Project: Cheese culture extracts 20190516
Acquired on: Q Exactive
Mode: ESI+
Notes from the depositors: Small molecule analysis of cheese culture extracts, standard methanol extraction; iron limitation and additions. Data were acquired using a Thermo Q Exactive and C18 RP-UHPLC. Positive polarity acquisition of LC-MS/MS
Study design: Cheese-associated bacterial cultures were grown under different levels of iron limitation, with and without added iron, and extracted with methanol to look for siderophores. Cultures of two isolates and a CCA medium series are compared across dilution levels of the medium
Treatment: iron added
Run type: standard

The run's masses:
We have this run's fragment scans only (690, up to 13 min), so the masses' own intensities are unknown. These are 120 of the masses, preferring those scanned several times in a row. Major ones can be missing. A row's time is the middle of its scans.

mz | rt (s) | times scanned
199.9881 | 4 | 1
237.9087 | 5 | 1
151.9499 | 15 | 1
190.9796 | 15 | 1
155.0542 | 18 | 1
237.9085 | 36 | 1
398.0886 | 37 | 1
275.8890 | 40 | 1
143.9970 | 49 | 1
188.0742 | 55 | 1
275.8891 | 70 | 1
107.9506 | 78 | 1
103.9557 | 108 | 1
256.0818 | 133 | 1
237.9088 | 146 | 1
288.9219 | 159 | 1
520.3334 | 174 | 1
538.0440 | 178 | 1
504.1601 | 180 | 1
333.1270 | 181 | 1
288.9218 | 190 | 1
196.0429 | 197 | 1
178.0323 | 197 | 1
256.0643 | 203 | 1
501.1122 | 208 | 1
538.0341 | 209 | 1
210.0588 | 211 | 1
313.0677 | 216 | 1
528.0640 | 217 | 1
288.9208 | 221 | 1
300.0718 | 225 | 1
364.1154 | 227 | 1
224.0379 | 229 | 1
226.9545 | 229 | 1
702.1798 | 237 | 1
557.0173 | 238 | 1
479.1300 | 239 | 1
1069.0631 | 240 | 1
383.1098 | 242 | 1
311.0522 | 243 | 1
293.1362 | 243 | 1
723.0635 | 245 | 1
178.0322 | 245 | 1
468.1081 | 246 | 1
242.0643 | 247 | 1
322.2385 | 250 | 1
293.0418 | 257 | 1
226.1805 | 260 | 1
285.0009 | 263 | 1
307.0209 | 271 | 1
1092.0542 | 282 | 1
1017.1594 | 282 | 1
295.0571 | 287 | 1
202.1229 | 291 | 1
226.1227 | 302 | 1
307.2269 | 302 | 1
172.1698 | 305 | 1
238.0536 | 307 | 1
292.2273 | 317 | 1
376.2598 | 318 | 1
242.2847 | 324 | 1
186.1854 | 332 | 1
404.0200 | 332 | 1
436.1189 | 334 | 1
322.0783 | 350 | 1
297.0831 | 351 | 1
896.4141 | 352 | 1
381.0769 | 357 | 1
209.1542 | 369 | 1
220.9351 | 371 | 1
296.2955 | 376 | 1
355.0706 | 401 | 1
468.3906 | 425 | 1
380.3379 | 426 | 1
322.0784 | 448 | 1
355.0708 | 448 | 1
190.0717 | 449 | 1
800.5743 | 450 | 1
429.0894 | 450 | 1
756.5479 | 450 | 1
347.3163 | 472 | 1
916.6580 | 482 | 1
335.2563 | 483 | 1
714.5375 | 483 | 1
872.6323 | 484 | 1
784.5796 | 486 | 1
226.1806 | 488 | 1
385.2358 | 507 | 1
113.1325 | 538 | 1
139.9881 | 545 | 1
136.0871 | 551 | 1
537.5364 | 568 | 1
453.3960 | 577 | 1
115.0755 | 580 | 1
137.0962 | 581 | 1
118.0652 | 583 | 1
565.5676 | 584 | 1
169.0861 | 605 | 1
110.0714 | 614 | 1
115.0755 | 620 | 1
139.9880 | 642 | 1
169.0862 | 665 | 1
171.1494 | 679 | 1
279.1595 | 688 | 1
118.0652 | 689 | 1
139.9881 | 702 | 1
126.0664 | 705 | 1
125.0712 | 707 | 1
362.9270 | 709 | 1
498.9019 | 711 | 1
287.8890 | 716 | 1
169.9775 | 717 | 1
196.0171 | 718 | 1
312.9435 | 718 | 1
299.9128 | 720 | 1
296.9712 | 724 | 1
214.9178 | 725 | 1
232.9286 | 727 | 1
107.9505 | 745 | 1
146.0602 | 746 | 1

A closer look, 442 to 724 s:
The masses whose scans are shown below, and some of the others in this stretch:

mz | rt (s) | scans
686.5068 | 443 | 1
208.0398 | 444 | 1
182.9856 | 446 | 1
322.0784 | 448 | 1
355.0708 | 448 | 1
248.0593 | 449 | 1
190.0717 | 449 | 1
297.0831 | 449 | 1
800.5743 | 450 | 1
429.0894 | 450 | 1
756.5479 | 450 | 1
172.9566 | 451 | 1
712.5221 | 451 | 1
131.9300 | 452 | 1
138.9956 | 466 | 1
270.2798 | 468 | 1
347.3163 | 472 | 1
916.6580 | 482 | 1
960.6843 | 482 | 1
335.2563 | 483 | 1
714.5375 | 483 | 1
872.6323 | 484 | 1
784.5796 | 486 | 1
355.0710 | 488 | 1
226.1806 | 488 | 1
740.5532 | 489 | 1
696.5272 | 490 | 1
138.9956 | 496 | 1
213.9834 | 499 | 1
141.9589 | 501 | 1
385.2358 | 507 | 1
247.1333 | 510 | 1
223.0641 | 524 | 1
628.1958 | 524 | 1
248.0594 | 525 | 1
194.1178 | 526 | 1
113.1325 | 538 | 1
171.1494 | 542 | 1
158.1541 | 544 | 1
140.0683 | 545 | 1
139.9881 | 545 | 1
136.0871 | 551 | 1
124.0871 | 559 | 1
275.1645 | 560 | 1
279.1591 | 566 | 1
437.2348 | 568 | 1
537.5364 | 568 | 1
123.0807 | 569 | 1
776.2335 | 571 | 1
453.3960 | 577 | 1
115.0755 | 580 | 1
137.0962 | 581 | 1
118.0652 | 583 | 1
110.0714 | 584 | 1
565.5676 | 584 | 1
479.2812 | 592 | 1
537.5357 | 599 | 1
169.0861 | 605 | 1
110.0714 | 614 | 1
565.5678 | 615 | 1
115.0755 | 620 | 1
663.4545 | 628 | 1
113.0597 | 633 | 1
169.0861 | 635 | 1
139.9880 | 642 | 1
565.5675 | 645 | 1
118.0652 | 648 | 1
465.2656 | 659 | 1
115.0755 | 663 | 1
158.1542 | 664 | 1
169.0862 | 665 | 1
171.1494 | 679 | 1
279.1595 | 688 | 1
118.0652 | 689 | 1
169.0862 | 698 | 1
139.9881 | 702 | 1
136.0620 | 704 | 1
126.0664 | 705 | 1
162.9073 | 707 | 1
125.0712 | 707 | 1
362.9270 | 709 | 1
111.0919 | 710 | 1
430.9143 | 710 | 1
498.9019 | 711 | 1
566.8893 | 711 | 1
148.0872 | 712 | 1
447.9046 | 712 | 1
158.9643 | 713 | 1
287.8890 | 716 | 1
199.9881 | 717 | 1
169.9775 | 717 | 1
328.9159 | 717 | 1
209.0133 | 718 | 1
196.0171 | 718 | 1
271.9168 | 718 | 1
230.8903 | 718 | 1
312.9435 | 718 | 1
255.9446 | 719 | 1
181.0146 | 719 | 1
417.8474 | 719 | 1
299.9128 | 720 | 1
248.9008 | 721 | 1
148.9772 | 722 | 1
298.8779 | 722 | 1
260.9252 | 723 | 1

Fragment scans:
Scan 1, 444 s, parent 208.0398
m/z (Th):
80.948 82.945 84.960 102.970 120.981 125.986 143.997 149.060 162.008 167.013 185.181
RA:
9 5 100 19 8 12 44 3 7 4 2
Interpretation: Likely calcium adduct ion: CaC7H10N3O2+. (p = 0.80)

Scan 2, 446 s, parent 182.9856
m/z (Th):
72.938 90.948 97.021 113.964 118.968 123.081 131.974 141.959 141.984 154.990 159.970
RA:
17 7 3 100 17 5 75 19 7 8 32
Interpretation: Reads as inorganic or metal-containing ion. (p = 0.80)

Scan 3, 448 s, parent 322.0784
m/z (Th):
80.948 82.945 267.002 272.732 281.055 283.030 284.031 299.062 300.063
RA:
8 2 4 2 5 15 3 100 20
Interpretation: Reads as siloxane background ion. (p = 0.95)

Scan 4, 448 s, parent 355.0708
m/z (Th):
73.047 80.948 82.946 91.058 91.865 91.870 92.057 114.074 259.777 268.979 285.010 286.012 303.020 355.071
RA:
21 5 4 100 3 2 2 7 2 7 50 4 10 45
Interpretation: Reads as siloxane background ion. (p = 0.95)

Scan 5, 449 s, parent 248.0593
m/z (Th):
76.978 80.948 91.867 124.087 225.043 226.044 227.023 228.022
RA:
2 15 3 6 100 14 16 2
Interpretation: Reads as siloxane background ion. (p = 0.95)

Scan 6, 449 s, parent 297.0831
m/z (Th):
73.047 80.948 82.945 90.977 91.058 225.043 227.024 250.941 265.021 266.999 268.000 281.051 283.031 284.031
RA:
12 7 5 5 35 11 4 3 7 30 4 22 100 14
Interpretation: Likely iron adduct ion: FeC10H25O4S+. (p = 0.68)

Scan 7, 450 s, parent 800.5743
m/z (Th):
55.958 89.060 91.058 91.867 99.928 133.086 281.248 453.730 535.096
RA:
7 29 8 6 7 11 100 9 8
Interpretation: Likely formula C40H78O14 ([M+NH4]+, ion C40H82NO14+). This scan alone may not settle the call. (p = 0.82).
Assigned peaks:
  89.060 = C4H9O2+
  133.086 = C6H13O3+
  281.248 = C18H33O2+
Possible structures for C40H78O14 [M+NH4]+ (probability):
  10% CCCCCCC=CCCCCCCCC(=O)OCCOCCOCCOCCOCCOCCOCCOCCOCCOCCOCCOCCO (in silico)
  3% CCCCCCC(O)CC=CCCCCCCCC(=O)OCCOCCOCCOCCOCCOCCOCCOCCOCCOCCOCCO (in silico)
  87% not listed

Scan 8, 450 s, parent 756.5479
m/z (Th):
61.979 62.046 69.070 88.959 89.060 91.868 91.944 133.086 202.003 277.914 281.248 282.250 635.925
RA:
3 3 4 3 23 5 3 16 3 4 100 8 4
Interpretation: Likely formula C38H74O13 ([M+NH4]+, ion C38H78NO13+). (p = 0.92).
Assigned peaks:
  89.060 = C4H9O2+
  133.086 = C6H13O3+
  281.248 = C18H33O2+
Possible structures for C38H74O13 [M+NH4]+ (probability):
  10% CCCCCCC=CCCCCCCCC(=O)OCCOCCOCCOCCOCCOCCOCCOCCOCCOCCOCCO (in silico)
  3% CCCCCCC(O)CC=CCCCCCCCC(=O)OCCOCCOCCOCCOCCOCCOCCOCCOCCOCCO (in silico)
  87% not listed

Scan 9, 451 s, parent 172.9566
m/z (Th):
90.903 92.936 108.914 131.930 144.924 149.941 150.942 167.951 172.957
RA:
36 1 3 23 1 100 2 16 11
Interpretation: Reads as inorganic or metal-containing ion. (p = 0.80)

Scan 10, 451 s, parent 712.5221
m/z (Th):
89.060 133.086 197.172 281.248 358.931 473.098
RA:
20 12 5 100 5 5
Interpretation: Likely formula C36H70O12 ([M+NH4]+, ion C36H74NO12+). (p = 0.96). Class: Fatty Acyls.
Assigned peaks:
  89.060 = C4H9O2+
  133.086 = C6H13O3+
  281.248 = C18H33O2+
Possible structures for C36H70O12 [M+NH4]+ (probability):
  7% CCCCCCC(O)CC=CCCCCCCCC(=O)OCCOCCOCCOCCOCCOCCOCCOCCOCCO (in silico)
  3% CCCCCCC=CCCCCCCCC(=O)OCCOCCOCCOCCOCCOCCOCCOCCOCCOCCO (in silico)
  90% not listed

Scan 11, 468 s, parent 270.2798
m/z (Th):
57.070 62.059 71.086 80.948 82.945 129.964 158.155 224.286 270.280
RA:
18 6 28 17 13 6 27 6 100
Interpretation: Likely formula C17H35NO ([M+H]+, ion C17H36NO+). (p = 0.93).
Assigned peaks:
  57.070 = C4H9+
  71.086 = C5H11+ (C12H25NO lost)
  158.155 = C9H20NO+ (C8H16 lost)
  270.280 = C17H36NO+ precursor
Possible structures for C17H35NO [M+H]+ (probability):
  24% N,N-bis(2-ethylhexyl)formamide, CCCCC(CC)CN(C=O)CC(CC)CCCC
  6% N-octylnonanamide, CCCCCCCCNC(=O)CCCCCCCC
  4% N,N-dioctylformamide, CCCCCCCCN(C=O)CCCCCCCC
  66% not listed

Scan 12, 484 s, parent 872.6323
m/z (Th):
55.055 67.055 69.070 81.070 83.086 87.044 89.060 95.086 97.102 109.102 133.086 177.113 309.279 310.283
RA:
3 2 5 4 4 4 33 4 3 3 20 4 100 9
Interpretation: Likely formula C44H86O15 ([M+NH4]+, ion C44H90NO15+). (p = 0.92).
Assigned peaks:
  69.070 = C5H9+
  81.070 = C6H9+
  83.086 = C6H11+
  87.044 = C4H7O2+
  89.060 = C4H9O2+
  133.086 = C6H13O3+
  177.113 = C8H17O4+
  309.279 = C20H37O2+
Possible structures for C44H86O15 [M+NH4]+ (probability):
  20% CCCCCCCCC=CCCCCCCCC(=O)OCCOCCOCCOCCOCCOCCOCCOCCOCCOCCOCCOCCOCCO (in silico)
  80% not listed

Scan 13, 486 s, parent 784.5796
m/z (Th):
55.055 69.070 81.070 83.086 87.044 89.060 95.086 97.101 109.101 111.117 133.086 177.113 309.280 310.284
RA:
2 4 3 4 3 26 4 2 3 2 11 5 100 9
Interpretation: Likely formula C40H78O13 ([M+NH4]+, ion C40H82NO13+). (p = 0.98).
Assigned peaks:
  69.070 = C5H9+
  83.086 = C6H11+
  89.060 = C4H9O2+
  133.086 = C6H13O3+
  177.113 = C8H17O4+
  309.280 = C20H37O2+
Possible structures for C40H78O13 [M+NH4]+ (probability):
  20% CCCCCCCCC=CCCCCCCCC(=O)OCCOCCOCCOCCOCCOCCOCCOCCOCCOCCOCCO (in silico)
  80% not listed

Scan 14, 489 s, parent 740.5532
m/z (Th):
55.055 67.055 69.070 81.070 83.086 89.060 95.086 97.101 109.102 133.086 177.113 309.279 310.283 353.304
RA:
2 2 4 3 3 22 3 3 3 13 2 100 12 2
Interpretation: Likely formula C38H74O12 ([M+NH4]+, ion C38H78NO12+). (p = 1.00). Class: Fatty Acyls.
Assigned peaks:
  69.070 = C5H9+
  89.060 = C4H9O2+
  133.086 = C6H13O3+
  309.279 = C20H37O2+
Possible structures for C38H74O12 [M+NH4]+ (probability):
  22% CCCCCCCCC=CCCCCCCCC(=O)OCCOCCOCCOCCOCCOCCOCCOCCOCCOCCO (in silico)
  78% not listed

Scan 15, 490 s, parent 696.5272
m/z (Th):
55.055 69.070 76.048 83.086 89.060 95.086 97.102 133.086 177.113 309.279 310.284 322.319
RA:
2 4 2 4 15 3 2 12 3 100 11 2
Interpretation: Likely formula C36H70O11 ([M+NH4]+, ion C36H74NO11+). (p = 0.99). Class: Fatty Acyls.
Assigned peaks:
  69.070 = C5H9+
  89.060 = C4H9O2+
  133.086 = C6H13O3+
  309.279 = C20H37O2+
Possible structures for C36H70O11 [M+NH4]+ (probability):
  54% CCCCCCCCC=CCCCCCCCC(=O)OCCOCCOCCOCCOCCOCCOCCOCCOCCO
  46% not listed

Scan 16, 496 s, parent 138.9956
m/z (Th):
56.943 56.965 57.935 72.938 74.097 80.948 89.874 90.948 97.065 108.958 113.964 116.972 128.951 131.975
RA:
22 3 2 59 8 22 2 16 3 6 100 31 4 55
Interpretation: Reads as inorganic or metal-containing ion. (p = 0.80)

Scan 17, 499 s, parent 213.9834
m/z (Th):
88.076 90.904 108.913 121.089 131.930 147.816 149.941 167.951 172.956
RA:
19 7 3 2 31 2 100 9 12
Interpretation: Reads as inorganic or metal-containing ion. (p = 0.80)

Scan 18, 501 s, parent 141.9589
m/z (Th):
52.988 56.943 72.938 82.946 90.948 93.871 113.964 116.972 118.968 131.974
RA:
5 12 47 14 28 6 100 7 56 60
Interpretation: Reads as inorganic or metal-containing ion. (p = 0.80)

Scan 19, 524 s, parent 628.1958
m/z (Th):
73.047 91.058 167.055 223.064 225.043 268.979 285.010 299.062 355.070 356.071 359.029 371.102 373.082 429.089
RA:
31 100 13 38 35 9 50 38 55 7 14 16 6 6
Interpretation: Reads as siloxane background ion. (p = 0.95)

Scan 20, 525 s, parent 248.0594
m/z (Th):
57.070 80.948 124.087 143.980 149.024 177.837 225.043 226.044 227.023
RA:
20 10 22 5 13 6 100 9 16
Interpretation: Reads as siloxane background ion. (p = 0.95)

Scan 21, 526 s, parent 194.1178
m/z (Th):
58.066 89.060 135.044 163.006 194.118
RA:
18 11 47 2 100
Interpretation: Likely formula C11H15NO2 ([M+H]+, ion C11H16NO2+). (p = 0.92).
Assigned peaks:
  58.066 = C3H8N+ (C8H8O2 lost)
  135.044 = C8H7O2+ (C3H9N lost)
  194.118 = C11H16NO2+ precursor
Possible structures for C11H15NO2 [M+H]+ (probability):
  25% 1,3-Benzodioxolylbutanamine, CCC(N)Cc1ccc2c(c1)OCO2
  3% 3-[[ethyl(methyl)amino]methyl]benzoic acid, CCN(C)Cc1cccc(C(=O)O)c1
  72% not listed

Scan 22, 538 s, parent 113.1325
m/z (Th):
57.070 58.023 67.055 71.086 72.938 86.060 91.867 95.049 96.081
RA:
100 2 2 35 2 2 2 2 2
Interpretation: The ion is C8H17+. (p = 0.98).
Assigned peaks:
  57.070 = C4H9+ (C4H8 lost)
  71.086 = C5H11+ (C3H6 lost)

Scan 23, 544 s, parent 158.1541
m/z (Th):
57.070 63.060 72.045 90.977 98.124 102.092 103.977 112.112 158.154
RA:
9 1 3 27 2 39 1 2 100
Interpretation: Likely formula C9H19NO ([M+H]+, ion C9H20NO+). (p = 0.99).
Assigned peaks:
  57.070 = C4H9+ (C5H11NO lost)
  72.045 = C3H6NO+ (C6H14 lost)
  102.092 = C5H12NO+ (C4H8 lost)
  112.112 = C7H14N+ (C2H6O lost)
  158.154 = C9H20NO+ precursor

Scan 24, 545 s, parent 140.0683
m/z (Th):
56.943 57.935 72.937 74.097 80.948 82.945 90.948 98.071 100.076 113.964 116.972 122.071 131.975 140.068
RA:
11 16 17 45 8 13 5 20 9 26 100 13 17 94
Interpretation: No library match. No formula scored well.

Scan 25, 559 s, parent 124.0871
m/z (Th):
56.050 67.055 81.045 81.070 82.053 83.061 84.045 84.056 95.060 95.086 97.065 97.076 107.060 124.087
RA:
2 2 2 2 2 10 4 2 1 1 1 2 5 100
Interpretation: The ion is C6H10N3+. (p = 1.00).
Assigned peaks:
  56.050 = C3H6N+ (C3H4N2 lost)
  67.055 = C5H7+ (CH3N3 lost)
  81.045 = C4H5N2+ (C2H5N lost)
  83.061 = C4H7N2+ (C2H3N lost)
  84.056 = C3H6N3+ (C3H4 lost)
  95.060 = C5H7N2+ (CH3N lost)
  97.076 = C5H9N2+ (HCN lost)
  107.060 = C6H7N2+ (NH3 lost)
  124.087 = C6H10N3+ precursor

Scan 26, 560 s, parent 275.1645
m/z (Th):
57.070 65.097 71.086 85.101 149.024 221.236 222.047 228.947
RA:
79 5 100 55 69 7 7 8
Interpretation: The ion is C17H23O3+. (p = 1.00). Class: Benzene and substituted derivatives.
Assigned peaks:
  57.070 = C4H9+
  71.086 = C5H11+
  85.101 = C6H13+ (C11H10O3 lost)
  149.024 = C8H5O3+ (C9H18 lost)

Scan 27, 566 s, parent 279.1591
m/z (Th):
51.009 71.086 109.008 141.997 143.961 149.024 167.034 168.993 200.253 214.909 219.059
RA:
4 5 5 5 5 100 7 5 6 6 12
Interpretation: Likely formula C16H22O4 ([M+H]+, ion C16H23O4+). (p = 0.97). Class: Benzene and substituted derivatives.
Assigned peaks:
  71.086 = C5H11+
  149.024 = C8H5O3+ (C8H18O lost)
  167.034 = C8H7O4+ (C8H16 lost)
Possible structures for C16H22O4 [M+H]+ (probability):
  44% Octyl hydrogen phthalate, CCCCCCCCOC(=O)c1ccccc1C(=O)O
  8% Diisobutyl phthalate, CC(C)COC(=O)c1ccccc1C(=O)OCC(C)C
  4% MEHP, CCCCC(CC)COC(=O)c1ccccc1C(=O)O
  3% 2-Methyl butyl propyl phthalate, CCCOC(=O)c1ccccc1C(=O)OCC(C)CC
  41% not listed

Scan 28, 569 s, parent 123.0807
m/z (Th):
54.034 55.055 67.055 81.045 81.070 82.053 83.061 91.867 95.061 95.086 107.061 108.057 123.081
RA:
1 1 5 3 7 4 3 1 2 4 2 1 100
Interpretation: The ion is C8H11O+. (p = 0.98). Class: Phenols.
Assigned peaks:
  55.055 = C4H7+ (C4H4O lost)
  67.055 = C5H7+ (C3H4O lost)
  81.070 = C6H9+ (C2H2O lost)
  95.086 = C7H11+ (CO lost)
  108.057 = C7H8O+•
  123.081 = C8H11O+ precursor

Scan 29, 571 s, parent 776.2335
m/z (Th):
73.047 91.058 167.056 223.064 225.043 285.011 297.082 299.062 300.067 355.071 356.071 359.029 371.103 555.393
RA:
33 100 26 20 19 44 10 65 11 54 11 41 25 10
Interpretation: Reads as siloxane background ion. (p = 0.95)

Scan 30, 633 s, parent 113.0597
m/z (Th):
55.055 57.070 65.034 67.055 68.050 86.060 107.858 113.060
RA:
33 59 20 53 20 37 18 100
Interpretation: Likely formula C6H8O2 ([M+H]+, ion C6H9O2+). (p = 0.79).
Assigned peaks:
  55.055 = C4H7+ (C2H2O2 lost)
  57.070 = C4H9+ (C2O2 lost)
  67.055 = C5H7+ (CH2O2 lost)
  113.060 = C6H9O2+ precursor
Possible structures for C6H8O2 [M+H]+ (probability):
  12% 3-oxabicyclo[3.1.0]hex-1(6)-en-6-ylmethanol, OCC1=C2COCC12
  5% 5-methyl-3-oxabicyclo[3.1.0]hexan-2-one, CC12COC(=O)C1C2
  4% 3-methyl-2,3-dihydropyran-6-one, CC1C=CC(=O)OC1
  79% not listed

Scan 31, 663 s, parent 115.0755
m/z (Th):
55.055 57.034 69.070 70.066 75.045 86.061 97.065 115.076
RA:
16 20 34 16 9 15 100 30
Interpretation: C6H11O2+ fits the precursor's mass; [M+H]+ of C6H10O2. Structure not assigned.
Assigned peaks:
  55.055 = C4H7+ (C2H4O2 lost)
  57.034 = C3H5O+ (C3H6O lost)
  69.070 = C5H9+ (CH2O2 lost)
  75.045 = C3H7O2+ (C3H4 lost)
  97.065 = C6H9O+ (H2O lost)
  115.076 = C6H11O2+ precursor

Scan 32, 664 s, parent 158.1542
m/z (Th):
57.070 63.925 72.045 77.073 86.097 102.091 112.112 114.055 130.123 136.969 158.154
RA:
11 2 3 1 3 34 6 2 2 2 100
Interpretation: Likely formula C9H19NO ([M+H]+, ion C9H20NO+). (p = 0.94).
Assigned peaks:
  57.070 = C4H9+ (C5H11NO lost)
  72.045 = C3H6NO+ (C6H14 lost)
  86.097 = C5H12N+ (C4H8O lost)
  102.091 = C5H12NO+ (C4H8 lost)
  112.112 = C7H14N+ (C2H6O lost)
  130.123 = C7H16NO+ (C2H4 lost)
  158.154 = C9H20NO+ precursor
Possible structures for C9H19NO [M+H]+ (probability):
  6% N,N-dibutylformamide, CCCCN(C=O)CCCC
  4% N-(2-methylpropyl)pentanamide, CCCCC(=O)NCC(C)C
  90% not listed

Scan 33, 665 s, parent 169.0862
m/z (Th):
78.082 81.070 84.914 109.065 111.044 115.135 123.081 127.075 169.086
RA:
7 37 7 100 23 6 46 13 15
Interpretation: Likely formula C9H12O3 ([M+H]+, ion C9H13O3+). (p = 0.95).
Assigned peaks:
  81.070 = C6H9+ (C3H4O3 lost)
  109.065 = C7H9O+ (C2H4O2 lost)
  111.044 = C6H7O2+ (C3H6O lost)
  123.081 = C8H11O+ (CH2O2 lost)
  127.075 = C7H11O2+ (C2H2O lost)
  169.086 = C9H13O3+ precursor
Possible structures for C9H12O3 [M+H]+ (probability):
  40% 3-methyl-2-(3-oxobutyl)-2H-furan-5-one, CC(=O)CCC1OC(=O)C=C1C
  10% 3,5-dimethyl-5-(2-oxopropyl)furan-2-one, CC(=O)CC1(C)C=C(C)C(=O)O1
  5% CC(=O)CCC1=C(C)COC1=O (in silico)
  45% not listed

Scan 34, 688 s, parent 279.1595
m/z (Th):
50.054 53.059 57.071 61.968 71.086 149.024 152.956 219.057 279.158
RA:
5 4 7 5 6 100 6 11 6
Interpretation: Likely formula C16H22O4 ([M+H]+, ion C16H23O4+). (p = 0.97). Class: Benzene and substituted derivatives.
Assigned peaks:
  57.071 = C4H9+
  71.086 = C5H11+
  149.024 = C8H5O3+ (C8H18O lost)
  279.158 = C16H23O4+ precursor

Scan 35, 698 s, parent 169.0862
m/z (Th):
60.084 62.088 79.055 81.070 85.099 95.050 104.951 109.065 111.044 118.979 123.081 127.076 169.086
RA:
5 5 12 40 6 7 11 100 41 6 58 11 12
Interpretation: Likely formula C9H12O3 ([M+H]+, ion C9H13O3+). (p = 0.80).
Assigned peaks:
  79.055 = C6H7+ (C3H6O3 lost)
  81.070 = C6H9+ (C3H4O3 lost)
  109.065 = C7H9O+ (C2H4O2 lost)
  111.044 = C6H7O2+ (C3H6O lost)
  123.081 = C8H11O+ (CH2O2 lost)
  127.076 = C7H11O2+ (C2H2O lost)
  169.086 = C9H13O3+ precursor
Possible structures for C9H12O3 [M+H]+ (probability):
  8% 3-methyl-2-(3-oxobutyl)-2H-furan-5-one, CC(=O)CCC1OC(=O)C=C1C
  5% 3,5-dimethyl-5-(2-oxopropyl)furan-2-one, CC(=O)CC1(C)C=C(C)C(=O)O1
  4% CC(=O)CCC1=C(C)COC1=O (in silico)
  83% not listed

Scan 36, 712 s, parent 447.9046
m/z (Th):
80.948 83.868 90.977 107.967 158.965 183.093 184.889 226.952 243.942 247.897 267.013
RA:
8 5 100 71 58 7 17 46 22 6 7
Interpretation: Reads as inorganic or metal-containing ion. (p = 0.80)

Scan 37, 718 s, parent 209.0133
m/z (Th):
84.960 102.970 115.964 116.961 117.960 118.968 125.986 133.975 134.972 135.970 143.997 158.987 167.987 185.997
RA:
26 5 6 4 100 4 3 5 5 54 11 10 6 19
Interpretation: Reads as inorganic or metal-containing ion. (p = 0.80)

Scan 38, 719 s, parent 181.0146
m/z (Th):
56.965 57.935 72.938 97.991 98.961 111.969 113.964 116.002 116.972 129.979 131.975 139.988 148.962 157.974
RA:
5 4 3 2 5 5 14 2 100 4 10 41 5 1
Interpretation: Reads as inorganic or metal-containing ion. (p = 0.80)

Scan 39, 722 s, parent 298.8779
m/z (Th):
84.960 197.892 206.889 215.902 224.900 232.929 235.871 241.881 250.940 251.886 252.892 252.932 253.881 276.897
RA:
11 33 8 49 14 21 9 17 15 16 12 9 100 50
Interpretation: Reads as inorganic or metal-containing ion. (p = 0.80)

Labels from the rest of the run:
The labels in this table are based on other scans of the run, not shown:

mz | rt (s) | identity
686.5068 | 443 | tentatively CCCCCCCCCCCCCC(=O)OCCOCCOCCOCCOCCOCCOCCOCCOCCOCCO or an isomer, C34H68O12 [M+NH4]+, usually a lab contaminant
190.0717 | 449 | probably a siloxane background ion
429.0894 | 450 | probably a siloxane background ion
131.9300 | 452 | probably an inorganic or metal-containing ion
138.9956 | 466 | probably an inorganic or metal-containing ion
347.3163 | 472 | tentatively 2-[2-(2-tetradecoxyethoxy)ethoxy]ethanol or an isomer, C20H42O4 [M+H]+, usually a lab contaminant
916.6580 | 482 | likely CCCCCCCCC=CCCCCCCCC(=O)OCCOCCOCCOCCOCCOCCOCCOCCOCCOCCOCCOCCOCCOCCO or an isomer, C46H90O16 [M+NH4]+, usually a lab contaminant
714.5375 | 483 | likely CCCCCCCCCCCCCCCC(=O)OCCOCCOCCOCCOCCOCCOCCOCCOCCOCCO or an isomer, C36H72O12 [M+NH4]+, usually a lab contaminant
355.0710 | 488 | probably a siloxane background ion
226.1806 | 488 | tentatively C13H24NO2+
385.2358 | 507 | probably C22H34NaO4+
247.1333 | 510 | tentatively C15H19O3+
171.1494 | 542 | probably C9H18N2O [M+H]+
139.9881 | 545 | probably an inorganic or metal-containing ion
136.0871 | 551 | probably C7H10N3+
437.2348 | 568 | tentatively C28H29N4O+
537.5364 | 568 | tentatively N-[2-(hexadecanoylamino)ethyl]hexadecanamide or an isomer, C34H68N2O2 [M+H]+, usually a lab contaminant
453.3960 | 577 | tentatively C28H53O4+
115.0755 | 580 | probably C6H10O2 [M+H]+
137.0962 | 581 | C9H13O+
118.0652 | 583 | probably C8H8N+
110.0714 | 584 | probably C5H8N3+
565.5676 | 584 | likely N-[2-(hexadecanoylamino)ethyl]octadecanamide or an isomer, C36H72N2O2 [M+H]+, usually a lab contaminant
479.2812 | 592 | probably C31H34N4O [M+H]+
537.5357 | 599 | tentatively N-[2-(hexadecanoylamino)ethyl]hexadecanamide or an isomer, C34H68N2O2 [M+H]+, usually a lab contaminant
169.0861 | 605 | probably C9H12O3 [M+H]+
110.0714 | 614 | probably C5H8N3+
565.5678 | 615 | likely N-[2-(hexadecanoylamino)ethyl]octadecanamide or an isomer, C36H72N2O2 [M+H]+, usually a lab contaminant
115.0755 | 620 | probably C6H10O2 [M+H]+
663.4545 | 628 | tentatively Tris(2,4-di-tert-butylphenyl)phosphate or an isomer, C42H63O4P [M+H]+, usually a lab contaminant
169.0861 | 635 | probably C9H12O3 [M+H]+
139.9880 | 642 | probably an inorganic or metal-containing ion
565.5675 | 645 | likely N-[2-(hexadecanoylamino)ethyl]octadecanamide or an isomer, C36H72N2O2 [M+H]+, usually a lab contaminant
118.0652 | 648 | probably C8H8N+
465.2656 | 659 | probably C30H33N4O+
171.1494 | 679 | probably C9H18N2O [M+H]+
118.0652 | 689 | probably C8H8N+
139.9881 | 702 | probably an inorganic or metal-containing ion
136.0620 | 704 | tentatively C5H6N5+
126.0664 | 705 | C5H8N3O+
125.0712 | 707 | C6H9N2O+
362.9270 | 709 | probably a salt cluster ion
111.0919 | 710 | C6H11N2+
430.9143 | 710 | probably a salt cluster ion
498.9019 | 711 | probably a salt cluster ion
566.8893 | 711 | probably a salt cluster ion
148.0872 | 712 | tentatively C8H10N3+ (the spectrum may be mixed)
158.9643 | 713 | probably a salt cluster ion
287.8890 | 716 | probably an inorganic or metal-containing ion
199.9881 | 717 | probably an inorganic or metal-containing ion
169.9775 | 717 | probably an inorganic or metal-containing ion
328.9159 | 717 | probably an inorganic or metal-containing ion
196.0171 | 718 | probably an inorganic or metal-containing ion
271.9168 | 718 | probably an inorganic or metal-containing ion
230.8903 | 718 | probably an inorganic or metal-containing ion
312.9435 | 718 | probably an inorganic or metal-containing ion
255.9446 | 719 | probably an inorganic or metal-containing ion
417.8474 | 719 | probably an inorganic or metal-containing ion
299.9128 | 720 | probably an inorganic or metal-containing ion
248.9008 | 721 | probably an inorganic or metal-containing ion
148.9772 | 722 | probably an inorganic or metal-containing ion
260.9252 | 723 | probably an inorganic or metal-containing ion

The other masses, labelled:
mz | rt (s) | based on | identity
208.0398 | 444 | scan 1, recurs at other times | probably a calcium adduct ion (perhaps background, or a peak's tail)
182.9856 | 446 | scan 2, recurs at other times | probably an inorganic or metal-containing ion (perhaps background, or a peak's tail)
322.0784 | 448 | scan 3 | probably a siloxane background ion
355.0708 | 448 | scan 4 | probably a siloxane background ion
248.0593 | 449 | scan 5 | probably a siloxane background ion
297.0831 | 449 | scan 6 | probably an iron adduct ion
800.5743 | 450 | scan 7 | probably C40H78O14 [M+NH4]+
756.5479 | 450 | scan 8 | probably C38H74O13 [M+NH4]+
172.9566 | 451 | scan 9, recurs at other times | probably an inorganic or metal-containing ion (perhaps background, or a peak's tail)
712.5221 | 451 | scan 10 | probably C36H70O12 [M+NH4]+
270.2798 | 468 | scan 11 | probably C17H35NO [M+H]+
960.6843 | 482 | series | likely an ethoxylated polymer, one of a series 44.026 Da apart in neutral mass
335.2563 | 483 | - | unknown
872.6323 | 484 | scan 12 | probably C44H86O15 [M+NH4]+, in a PEG-type series, so probably a contaminant
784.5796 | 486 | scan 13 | probably C40H78O13 [M+NH4]+, in a PEG-type series, so probably a contaminant
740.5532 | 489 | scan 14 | probably C38H74O12 [M+NH4]+, in a PEG-type series, so probably a contaminant
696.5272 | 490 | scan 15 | probably C36H70O11 [M+NH4]+, in a PEG-type series, so probably a contaminant
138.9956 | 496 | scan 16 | probably an inorganic or metal-containing ion
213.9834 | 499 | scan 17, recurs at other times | probably an inorganic or metal-containing ion (perhaps background, or a peak's tail)
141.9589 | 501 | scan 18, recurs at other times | probably an inorganic or metal-containing ion (perhaps background, or a peak's tail)
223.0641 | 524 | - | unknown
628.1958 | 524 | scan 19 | probably a siloxane background ion
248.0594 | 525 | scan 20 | probably a siloxane background ion
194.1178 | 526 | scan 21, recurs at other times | probably C11H15NO2 [M+H]+ (perhaps background, or a peak's tail)
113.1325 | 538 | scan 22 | C8H17+
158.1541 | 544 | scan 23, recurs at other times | probably C9H19NO [M+H]+ (perhaps background, or a peak's tail)
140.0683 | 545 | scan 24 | unknown
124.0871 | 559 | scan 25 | C6H10N3+
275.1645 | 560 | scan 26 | C17H23O3+
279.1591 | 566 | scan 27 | probably C16H22O4 [M+H]+
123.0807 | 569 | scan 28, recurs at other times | C8H11O+ (perhaps background, or a peak's tail)
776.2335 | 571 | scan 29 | probably a siloxane background ion
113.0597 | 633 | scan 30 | probably C6H8O2 [M+H]+
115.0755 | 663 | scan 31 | probably C6H10O2 [M+H]+
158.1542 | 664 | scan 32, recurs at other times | probably C9H19NO [M+H]+ (perhaps background, or a peak's tail)
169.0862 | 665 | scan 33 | probably C9H12O3 [M+H]+
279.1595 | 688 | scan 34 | probably C16H22O4 [M+H]+
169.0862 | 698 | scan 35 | probably C9H12O3 [M+H]+
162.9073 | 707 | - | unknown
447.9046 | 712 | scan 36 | probably an inorganic or metal-containing ion
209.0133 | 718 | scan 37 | probably an inorganic or metal-containing ion
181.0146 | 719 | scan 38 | probably an inorganic or metal-containing ion
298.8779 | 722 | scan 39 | probably an inorganic or metal-containing ion